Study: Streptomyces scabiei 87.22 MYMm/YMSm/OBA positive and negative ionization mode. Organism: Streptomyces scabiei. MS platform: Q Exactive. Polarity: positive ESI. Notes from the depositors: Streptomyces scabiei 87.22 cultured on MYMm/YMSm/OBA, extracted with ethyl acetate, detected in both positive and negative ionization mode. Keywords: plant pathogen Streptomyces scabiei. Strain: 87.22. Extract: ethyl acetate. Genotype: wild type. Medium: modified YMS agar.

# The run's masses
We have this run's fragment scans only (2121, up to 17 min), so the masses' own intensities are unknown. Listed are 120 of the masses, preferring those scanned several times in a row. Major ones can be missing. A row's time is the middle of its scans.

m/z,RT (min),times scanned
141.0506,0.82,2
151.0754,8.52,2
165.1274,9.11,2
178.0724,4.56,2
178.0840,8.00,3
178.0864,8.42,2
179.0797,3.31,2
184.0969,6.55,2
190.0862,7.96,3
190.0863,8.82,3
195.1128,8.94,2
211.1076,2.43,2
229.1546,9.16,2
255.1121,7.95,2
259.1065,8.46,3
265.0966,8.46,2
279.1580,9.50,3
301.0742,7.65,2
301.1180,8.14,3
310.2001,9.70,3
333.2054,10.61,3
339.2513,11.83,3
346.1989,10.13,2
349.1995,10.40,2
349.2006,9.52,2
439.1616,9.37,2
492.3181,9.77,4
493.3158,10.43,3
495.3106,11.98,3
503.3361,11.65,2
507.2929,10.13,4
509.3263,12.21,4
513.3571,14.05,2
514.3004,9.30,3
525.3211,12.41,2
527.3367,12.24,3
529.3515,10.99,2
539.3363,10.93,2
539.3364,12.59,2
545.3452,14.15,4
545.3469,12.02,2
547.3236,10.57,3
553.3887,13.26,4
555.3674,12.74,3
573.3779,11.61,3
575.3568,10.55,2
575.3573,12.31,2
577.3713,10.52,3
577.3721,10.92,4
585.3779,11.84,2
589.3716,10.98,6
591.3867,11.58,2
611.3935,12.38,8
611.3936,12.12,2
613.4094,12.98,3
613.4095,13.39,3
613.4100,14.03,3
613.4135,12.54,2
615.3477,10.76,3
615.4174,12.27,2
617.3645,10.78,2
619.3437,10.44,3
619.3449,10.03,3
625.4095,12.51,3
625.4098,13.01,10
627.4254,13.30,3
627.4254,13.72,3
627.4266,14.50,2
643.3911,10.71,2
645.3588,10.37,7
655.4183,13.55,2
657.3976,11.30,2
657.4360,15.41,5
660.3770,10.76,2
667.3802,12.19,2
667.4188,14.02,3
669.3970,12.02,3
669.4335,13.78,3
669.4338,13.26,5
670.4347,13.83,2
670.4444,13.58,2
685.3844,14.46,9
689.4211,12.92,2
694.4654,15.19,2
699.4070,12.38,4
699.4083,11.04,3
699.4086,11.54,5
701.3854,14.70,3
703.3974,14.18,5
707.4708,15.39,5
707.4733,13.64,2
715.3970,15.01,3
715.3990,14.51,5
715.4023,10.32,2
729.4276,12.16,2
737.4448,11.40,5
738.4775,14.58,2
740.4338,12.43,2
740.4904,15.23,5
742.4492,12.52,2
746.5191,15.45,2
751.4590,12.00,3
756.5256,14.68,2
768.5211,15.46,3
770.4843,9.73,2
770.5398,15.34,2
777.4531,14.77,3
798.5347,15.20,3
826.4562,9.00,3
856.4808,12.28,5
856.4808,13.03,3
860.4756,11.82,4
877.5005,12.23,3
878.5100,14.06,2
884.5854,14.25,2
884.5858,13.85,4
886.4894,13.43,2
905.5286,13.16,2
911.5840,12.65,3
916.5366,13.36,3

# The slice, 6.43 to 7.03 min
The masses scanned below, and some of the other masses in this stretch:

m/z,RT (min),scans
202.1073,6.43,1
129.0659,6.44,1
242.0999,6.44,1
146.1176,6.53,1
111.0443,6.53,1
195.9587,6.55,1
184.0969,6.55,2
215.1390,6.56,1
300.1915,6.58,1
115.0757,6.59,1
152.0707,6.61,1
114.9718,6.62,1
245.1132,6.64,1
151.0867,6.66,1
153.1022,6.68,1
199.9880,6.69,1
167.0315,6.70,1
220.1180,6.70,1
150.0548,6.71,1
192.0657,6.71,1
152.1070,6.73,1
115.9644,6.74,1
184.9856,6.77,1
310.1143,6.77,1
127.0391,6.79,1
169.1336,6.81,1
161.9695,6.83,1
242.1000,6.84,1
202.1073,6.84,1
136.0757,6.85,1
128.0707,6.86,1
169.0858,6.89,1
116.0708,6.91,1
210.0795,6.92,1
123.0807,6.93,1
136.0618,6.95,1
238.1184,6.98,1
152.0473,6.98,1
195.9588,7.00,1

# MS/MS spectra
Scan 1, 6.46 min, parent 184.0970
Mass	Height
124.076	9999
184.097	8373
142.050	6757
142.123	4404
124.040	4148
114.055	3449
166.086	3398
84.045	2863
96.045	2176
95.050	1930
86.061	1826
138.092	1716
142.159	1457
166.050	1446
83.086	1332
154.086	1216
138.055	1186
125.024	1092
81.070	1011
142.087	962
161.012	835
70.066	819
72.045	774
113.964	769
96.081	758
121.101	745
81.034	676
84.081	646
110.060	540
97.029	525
The ion is C9H14NO3+. Estimated probability 0.98.
Peaks: 184.097 C9H14NO3+ precursor | 166.086 C9H12NO2+ loss of H2O | 154.086 C8H12NO2+ loss of CH2O | 142.087 C7H12NO2+ loss of C2H2O | 142.050 C6H8NO3+ loss of C3H6 | 138.092 C8H12NO+ loss of CH2O2 | 138.055 C7H8NO2+ loss of C2H6O | 125.024 C6H5O3+ loss of C3H9N | 124.076 C7H10NO+ loss of C2H4O2 | 124.040 C6H6NO2+ loss of C3H8O | 114.055 C5H8NO2+ loss of C4H6O | 110.060 C6H8NO+ loss of C3H6O2 | 97.029 C5H5O2+ loss of C4H9NO | 96.081 C6H10N+ loss of C3H4O3 | 96.045 C5H6NO+ loss of C4H8O2 | 95.050 C6H7O+ loss of C3H7NO2 | 86.061 C4H8NO+ loss of C5H6O2 | 84.081 C5H10N+ | 84.045 C4H6NO+ | 83.086 C6H11+ | 81.070 C6H9+ | 81.034 C5H5O+ | 72.045 C3H6NO+ | 70.066 C4H8N+

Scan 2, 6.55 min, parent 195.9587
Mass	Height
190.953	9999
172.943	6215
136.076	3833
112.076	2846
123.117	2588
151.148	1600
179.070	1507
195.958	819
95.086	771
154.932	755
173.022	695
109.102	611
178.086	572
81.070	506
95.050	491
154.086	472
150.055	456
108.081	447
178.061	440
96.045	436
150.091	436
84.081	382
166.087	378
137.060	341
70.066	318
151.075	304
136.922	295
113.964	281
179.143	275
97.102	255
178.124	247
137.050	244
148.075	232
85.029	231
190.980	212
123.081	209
Not annotated.

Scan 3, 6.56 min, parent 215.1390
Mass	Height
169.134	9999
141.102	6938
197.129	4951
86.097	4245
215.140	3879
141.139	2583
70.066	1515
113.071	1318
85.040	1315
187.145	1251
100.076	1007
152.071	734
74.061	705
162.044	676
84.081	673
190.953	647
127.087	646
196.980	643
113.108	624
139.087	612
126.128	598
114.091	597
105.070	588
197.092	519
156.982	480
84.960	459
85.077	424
Ion C10H19N2O3+, likely [M+H]+ of C10H18N2O3; structure open. Estimated probability 0.94.
Peaks: 215.140 C10H19N2O3+ precursor | 197.129 C10H17N2O2+ loss of H2O | 187.145 C9H19N2O2+ loss of CO | 169.134 C9H17N2O+ loss of CH2O2 | 152.071 C8H10NO2+ | 141.139 C8H17N2+ loss of C2H2O3 | 141.102 C7H13N2O+ loss of C3H6O2 | 139.087 C7H11N2O+ loss of C3H8O2 | 127.087 C6H11N2O+ loss of C4H8O2 | 126.128 C8H16N+ loss of C2H3NO3 | 114.091 C6H12NO+ | 113.108 C6H13N2+ | 113.071 C5H9N2O+ | 105.070 C8H9+ | 100.076 C5H10NO+ | 86.097 C5H12N+ | 85.077 C4H9N2+ | 85.040 C3H5N2O+ | 84.081 C5H10N+ | 74.061 C3H8NO+ | 70.066 C4H8N+
Chance of each structure for C10H18N2O3 [M+H]+: 0.23 CC(C)CC1NC(=O)C(C(C)O)NC1=O | 0.10 3-butan-2-yl-6-(1-hydroxyethyl)piperazine-2,5-dione, CCC(C)C1NC(=O)C(C(C)O)NC1=O (in silico) | 0.03 CC(C)CC1NC(C(C)C(=O)O)NC1=O | 0.64 none of these

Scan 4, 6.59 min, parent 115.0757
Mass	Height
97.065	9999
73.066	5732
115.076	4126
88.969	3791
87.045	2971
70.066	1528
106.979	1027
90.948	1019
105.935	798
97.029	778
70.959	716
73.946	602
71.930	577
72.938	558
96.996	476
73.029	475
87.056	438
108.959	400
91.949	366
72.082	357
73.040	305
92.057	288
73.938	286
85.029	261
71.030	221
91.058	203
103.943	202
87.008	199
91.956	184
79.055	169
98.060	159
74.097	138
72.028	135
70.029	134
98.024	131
Neutral losses: H2O to 97.065, C2H4 to 87.045, C2H2O to 73.066. Fragments with one fitting formula: 97.065 C6H9O+, 87.045 C4H7O2+.

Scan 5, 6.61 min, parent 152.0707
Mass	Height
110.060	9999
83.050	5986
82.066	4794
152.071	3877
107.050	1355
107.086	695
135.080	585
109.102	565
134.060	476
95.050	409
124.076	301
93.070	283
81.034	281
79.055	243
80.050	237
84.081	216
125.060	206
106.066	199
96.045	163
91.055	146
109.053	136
The ion is C8H10NO2+. Estimated probability 1.00.
Peaks: 152.071 C8H10NO2+ precursor | 134.060 C8H8NO+ loss of H2O | 110.060 C6H8NO+ loss of C2H2O | 107.050 C7H7O+ loss of CH3NO | 95.050 C6H7O+ loss of C2H3NO | 83.050 C5H7O+ loss of C3H3NO | 82.066 C5H8N+ loss of C3H2O2

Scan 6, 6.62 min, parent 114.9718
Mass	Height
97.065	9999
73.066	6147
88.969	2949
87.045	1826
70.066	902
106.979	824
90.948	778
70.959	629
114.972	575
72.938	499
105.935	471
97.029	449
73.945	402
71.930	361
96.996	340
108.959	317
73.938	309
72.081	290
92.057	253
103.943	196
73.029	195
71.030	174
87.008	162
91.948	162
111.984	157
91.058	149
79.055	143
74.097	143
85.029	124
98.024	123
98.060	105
Unassigned.

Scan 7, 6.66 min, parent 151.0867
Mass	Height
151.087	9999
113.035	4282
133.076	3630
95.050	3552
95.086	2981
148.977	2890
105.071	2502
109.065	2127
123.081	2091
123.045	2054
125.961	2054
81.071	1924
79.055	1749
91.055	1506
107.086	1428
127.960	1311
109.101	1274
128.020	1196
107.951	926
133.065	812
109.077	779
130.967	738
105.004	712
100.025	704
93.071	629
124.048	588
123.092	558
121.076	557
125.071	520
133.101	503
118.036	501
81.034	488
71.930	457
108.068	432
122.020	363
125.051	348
The ion is C8H11N2O+.

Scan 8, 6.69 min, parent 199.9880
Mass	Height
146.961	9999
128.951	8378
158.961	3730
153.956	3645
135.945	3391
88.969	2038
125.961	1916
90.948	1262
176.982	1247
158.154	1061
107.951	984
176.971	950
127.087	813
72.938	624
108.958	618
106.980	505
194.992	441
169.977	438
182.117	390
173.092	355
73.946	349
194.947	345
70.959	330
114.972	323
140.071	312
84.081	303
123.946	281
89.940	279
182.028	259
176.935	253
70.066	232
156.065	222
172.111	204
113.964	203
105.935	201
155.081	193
Likely inorganic or metal-containing ion. Estimated probability 0.80.

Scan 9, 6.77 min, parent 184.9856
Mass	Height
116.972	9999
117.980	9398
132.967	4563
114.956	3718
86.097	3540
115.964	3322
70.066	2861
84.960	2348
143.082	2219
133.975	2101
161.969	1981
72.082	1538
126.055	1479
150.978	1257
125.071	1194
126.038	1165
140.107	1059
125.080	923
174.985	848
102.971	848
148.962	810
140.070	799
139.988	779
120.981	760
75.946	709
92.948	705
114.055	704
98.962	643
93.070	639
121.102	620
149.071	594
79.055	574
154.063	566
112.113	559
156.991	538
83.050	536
Unassigned.

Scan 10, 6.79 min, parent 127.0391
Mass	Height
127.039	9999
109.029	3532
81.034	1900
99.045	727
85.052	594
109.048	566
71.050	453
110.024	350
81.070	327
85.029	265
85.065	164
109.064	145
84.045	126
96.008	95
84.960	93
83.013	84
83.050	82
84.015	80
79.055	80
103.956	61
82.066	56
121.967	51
The ion is C6H7O3+. Estimated probability 1.00.
Peaks: 127.039 C6H7O3+ precursor | 109.029 C6H5O2+ loss of H2O | 99.045 C5H7O2+ loss of CO | 85.029 C4H5O2+ loss of C2H2O | 81.034 C5H5O+ loss of CH2O2 | 71.050 C4H7O+ loss of C2O2

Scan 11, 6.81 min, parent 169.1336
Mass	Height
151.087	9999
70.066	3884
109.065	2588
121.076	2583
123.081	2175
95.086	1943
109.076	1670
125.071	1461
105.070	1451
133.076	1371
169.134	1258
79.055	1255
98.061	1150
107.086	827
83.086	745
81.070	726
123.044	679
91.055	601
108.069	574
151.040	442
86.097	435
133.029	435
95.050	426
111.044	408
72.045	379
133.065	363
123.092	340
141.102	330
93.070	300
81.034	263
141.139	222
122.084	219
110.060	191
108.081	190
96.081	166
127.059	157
Tentative composition C9H17N2O+. Estimated probability 0.82.
Peaks: 169.134 C9H17N2O+ precursor | 125.071 C6H9N2O+ loss of C3H8 | 123.081 C8H11O+ loss of CH6N2 | 121.076 C7H9N2+ | 109.076 C6H9N2+ loss of C3H8O | 109.065 C7H9O+ loss of C2H8N2 | 107.086 C8H11+ loss of CH6N2O | 105.070 C8H9+ | 98.061 C5H8NO+ loss of C4H9N | 95.086 C7H11+ loss of C2H6N2O | 95.050 C6H7O+ loss of C3H10N2 | 91.055 C7H7+ | 86.097 C5H12N+ loss of C4H5NO | 83.086 C6H11+ loss of C3H6N2O | 81.070 C6H9+ loss of C3H8N2O | 79.055 C6H7+ loss of C3H10N2O | 70.066 C4H8N+ loss of C5H9NO

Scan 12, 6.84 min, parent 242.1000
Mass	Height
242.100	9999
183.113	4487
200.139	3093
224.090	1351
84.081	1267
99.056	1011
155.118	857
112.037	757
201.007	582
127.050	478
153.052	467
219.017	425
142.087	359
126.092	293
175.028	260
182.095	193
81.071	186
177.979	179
The ion is C9H17NNaO5+.

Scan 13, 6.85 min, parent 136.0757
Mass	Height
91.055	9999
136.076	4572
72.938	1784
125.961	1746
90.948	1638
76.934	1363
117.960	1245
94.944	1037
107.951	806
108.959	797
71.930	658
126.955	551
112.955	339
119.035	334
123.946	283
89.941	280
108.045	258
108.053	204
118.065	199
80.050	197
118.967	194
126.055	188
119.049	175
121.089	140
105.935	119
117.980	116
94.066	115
The ion is C8H10NO+. Estimated probability 1.00.
Peaks: 136.076 C8H10NO+ precursor | 91.055 C7H7+ loss of CH3NO

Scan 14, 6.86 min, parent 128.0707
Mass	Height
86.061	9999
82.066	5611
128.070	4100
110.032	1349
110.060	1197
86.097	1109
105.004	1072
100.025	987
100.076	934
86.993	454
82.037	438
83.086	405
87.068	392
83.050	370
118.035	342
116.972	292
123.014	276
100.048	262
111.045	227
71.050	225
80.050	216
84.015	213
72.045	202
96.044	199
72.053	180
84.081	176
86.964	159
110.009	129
The ion is C6H10NO2+. Estimated probability 0.99.
Peaks: 128.070 C6H10NO2+ precursor | 110.060 C6H8NO+ loss of H2O | 100.076 C5H10NO+ loss of CO | 86.061 C4H8NO+ loss of C2H2O | 82.066 C5H8N+ loss of CH2O2

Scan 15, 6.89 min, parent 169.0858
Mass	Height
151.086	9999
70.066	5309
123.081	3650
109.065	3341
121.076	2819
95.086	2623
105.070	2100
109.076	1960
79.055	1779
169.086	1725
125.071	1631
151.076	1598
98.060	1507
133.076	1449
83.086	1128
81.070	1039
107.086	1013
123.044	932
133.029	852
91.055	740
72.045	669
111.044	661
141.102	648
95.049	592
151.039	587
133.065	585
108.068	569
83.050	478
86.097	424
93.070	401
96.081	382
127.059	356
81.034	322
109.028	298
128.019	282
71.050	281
Neutral losses: CH2O2 to 123.081, C2H4O2 to 109.065, CH2O2 + H2O to 105.070, C2H2O3 to 95.086. Fragments with one fitting formula: 151.076 C9H11O2+, 125.071 C6H9N2O+, 123.081 C8H11O+, 123.044 C7H7O2+, 121.076 C7H9N2+, 111.044 C6H7O2+, 109.076 C6H9N2+, 109.065 C7H9O+, 107.086 C8H11+, 105.070 C8H9+, 98.060 C5H8NO+, 95.086 C7H11+, 95.049 C6H7O+, 91.055 C7H7+, 81.070 C6H9+, 79.055 C6H7+.

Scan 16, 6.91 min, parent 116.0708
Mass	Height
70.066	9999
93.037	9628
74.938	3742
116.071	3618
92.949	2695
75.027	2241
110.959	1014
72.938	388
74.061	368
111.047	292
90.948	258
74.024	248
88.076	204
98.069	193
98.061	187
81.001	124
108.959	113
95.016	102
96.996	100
Ion C5H10NO2+, likely [M+H]+ of C5H9NO2; structure open. Some main peaks are unassigned, so the spectrum may be mixed.

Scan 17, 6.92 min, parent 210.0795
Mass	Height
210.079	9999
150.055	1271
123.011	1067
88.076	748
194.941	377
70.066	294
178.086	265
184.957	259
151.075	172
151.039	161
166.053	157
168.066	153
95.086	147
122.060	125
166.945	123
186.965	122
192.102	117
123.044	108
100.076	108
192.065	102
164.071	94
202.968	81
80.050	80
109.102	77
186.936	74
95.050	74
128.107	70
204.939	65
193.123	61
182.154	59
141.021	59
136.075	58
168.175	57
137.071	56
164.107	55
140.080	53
Tentative composition C7H16NO4S+.

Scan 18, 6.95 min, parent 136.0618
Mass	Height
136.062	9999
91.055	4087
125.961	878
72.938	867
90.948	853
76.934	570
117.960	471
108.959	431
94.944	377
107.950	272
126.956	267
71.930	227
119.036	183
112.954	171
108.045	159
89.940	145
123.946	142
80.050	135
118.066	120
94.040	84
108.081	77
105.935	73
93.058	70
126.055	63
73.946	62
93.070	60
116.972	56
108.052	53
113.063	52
Tentative composition C5H6N5+.

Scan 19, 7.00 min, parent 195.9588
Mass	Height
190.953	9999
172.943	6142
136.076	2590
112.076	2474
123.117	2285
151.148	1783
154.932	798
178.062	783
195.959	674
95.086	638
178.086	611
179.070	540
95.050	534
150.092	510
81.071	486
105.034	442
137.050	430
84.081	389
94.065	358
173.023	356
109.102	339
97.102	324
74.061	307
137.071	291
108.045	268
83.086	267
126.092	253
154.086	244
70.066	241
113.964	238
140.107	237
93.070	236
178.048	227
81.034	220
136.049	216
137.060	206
Unassigned.

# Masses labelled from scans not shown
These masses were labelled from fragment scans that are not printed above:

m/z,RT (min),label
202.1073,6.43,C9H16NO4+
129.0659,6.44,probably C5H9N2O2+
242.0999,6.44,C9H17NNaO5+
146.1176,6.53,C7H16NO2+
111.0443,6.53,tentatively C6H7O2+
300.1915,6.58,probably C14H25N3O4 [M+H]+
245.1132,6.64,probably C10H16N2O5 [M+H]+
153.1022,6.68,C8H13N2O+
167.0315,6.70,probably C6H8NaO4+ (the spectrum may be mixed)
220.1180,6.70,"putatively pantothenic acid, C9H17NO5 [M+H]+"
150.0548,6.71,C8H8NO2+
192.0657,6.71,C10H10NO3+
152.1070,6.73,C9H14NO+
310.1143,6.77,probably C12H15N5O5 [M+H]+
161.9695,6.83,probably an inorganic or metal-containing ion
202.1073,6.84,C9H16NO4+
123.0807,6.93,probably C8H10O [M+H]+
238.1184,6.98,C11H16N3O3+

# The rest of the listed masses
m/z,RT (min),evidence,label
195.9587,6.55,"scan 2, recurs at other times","unknown (perhaps background, or a peak's tail)"
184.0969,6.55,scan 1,C9H14NO3+
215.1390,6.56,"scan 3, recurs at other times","probably C10H18N2O3 [M+H]+ (perhaps background, or a peak's tail)"
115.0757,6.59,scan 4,unknown
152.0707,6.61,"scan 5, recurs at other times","C8H10NO2+ (perhaps background, or a peak's tail)"
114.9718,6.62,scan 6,unknown
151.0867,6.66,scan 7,probably C8H11N2O+
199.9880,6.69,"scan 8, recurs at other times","probably an inorganic or metal-containing ion (perhaps background, or a peak's tail)"
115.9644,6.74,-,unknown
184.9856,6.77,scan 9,unknown
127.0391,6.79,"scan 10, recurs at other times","C6H7O3+ (perhaps background, or a peak's tail)"
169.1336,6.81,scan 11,tentatively C9H17N2O+
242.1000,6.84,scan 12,probably C9H17NNaO5+
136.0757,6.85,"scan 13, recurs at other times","C8H10NO+ (perhaps background, or a peak's tail)"
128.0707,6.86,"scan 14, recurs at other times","C6H10NO2+ (perhaps background, or a peak's tail)"
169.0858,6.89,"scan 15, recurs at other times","unknown (perhaps background, or a peak's tail)"
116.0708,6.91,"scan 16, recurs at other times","probably C5H9NO2 [M+H]+ (the spectrum may be mixed) (perhaps background, or a peak's tail)"
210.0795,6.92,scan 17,tentatively C7H16NO4S+
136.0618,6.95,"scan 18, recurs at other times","tentatively C5H6N5+ (perhaps background, or a peak's tail)"
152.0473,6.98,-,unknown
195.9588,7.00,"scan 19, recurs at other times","unknown (perhaps background, or a peak's tail)"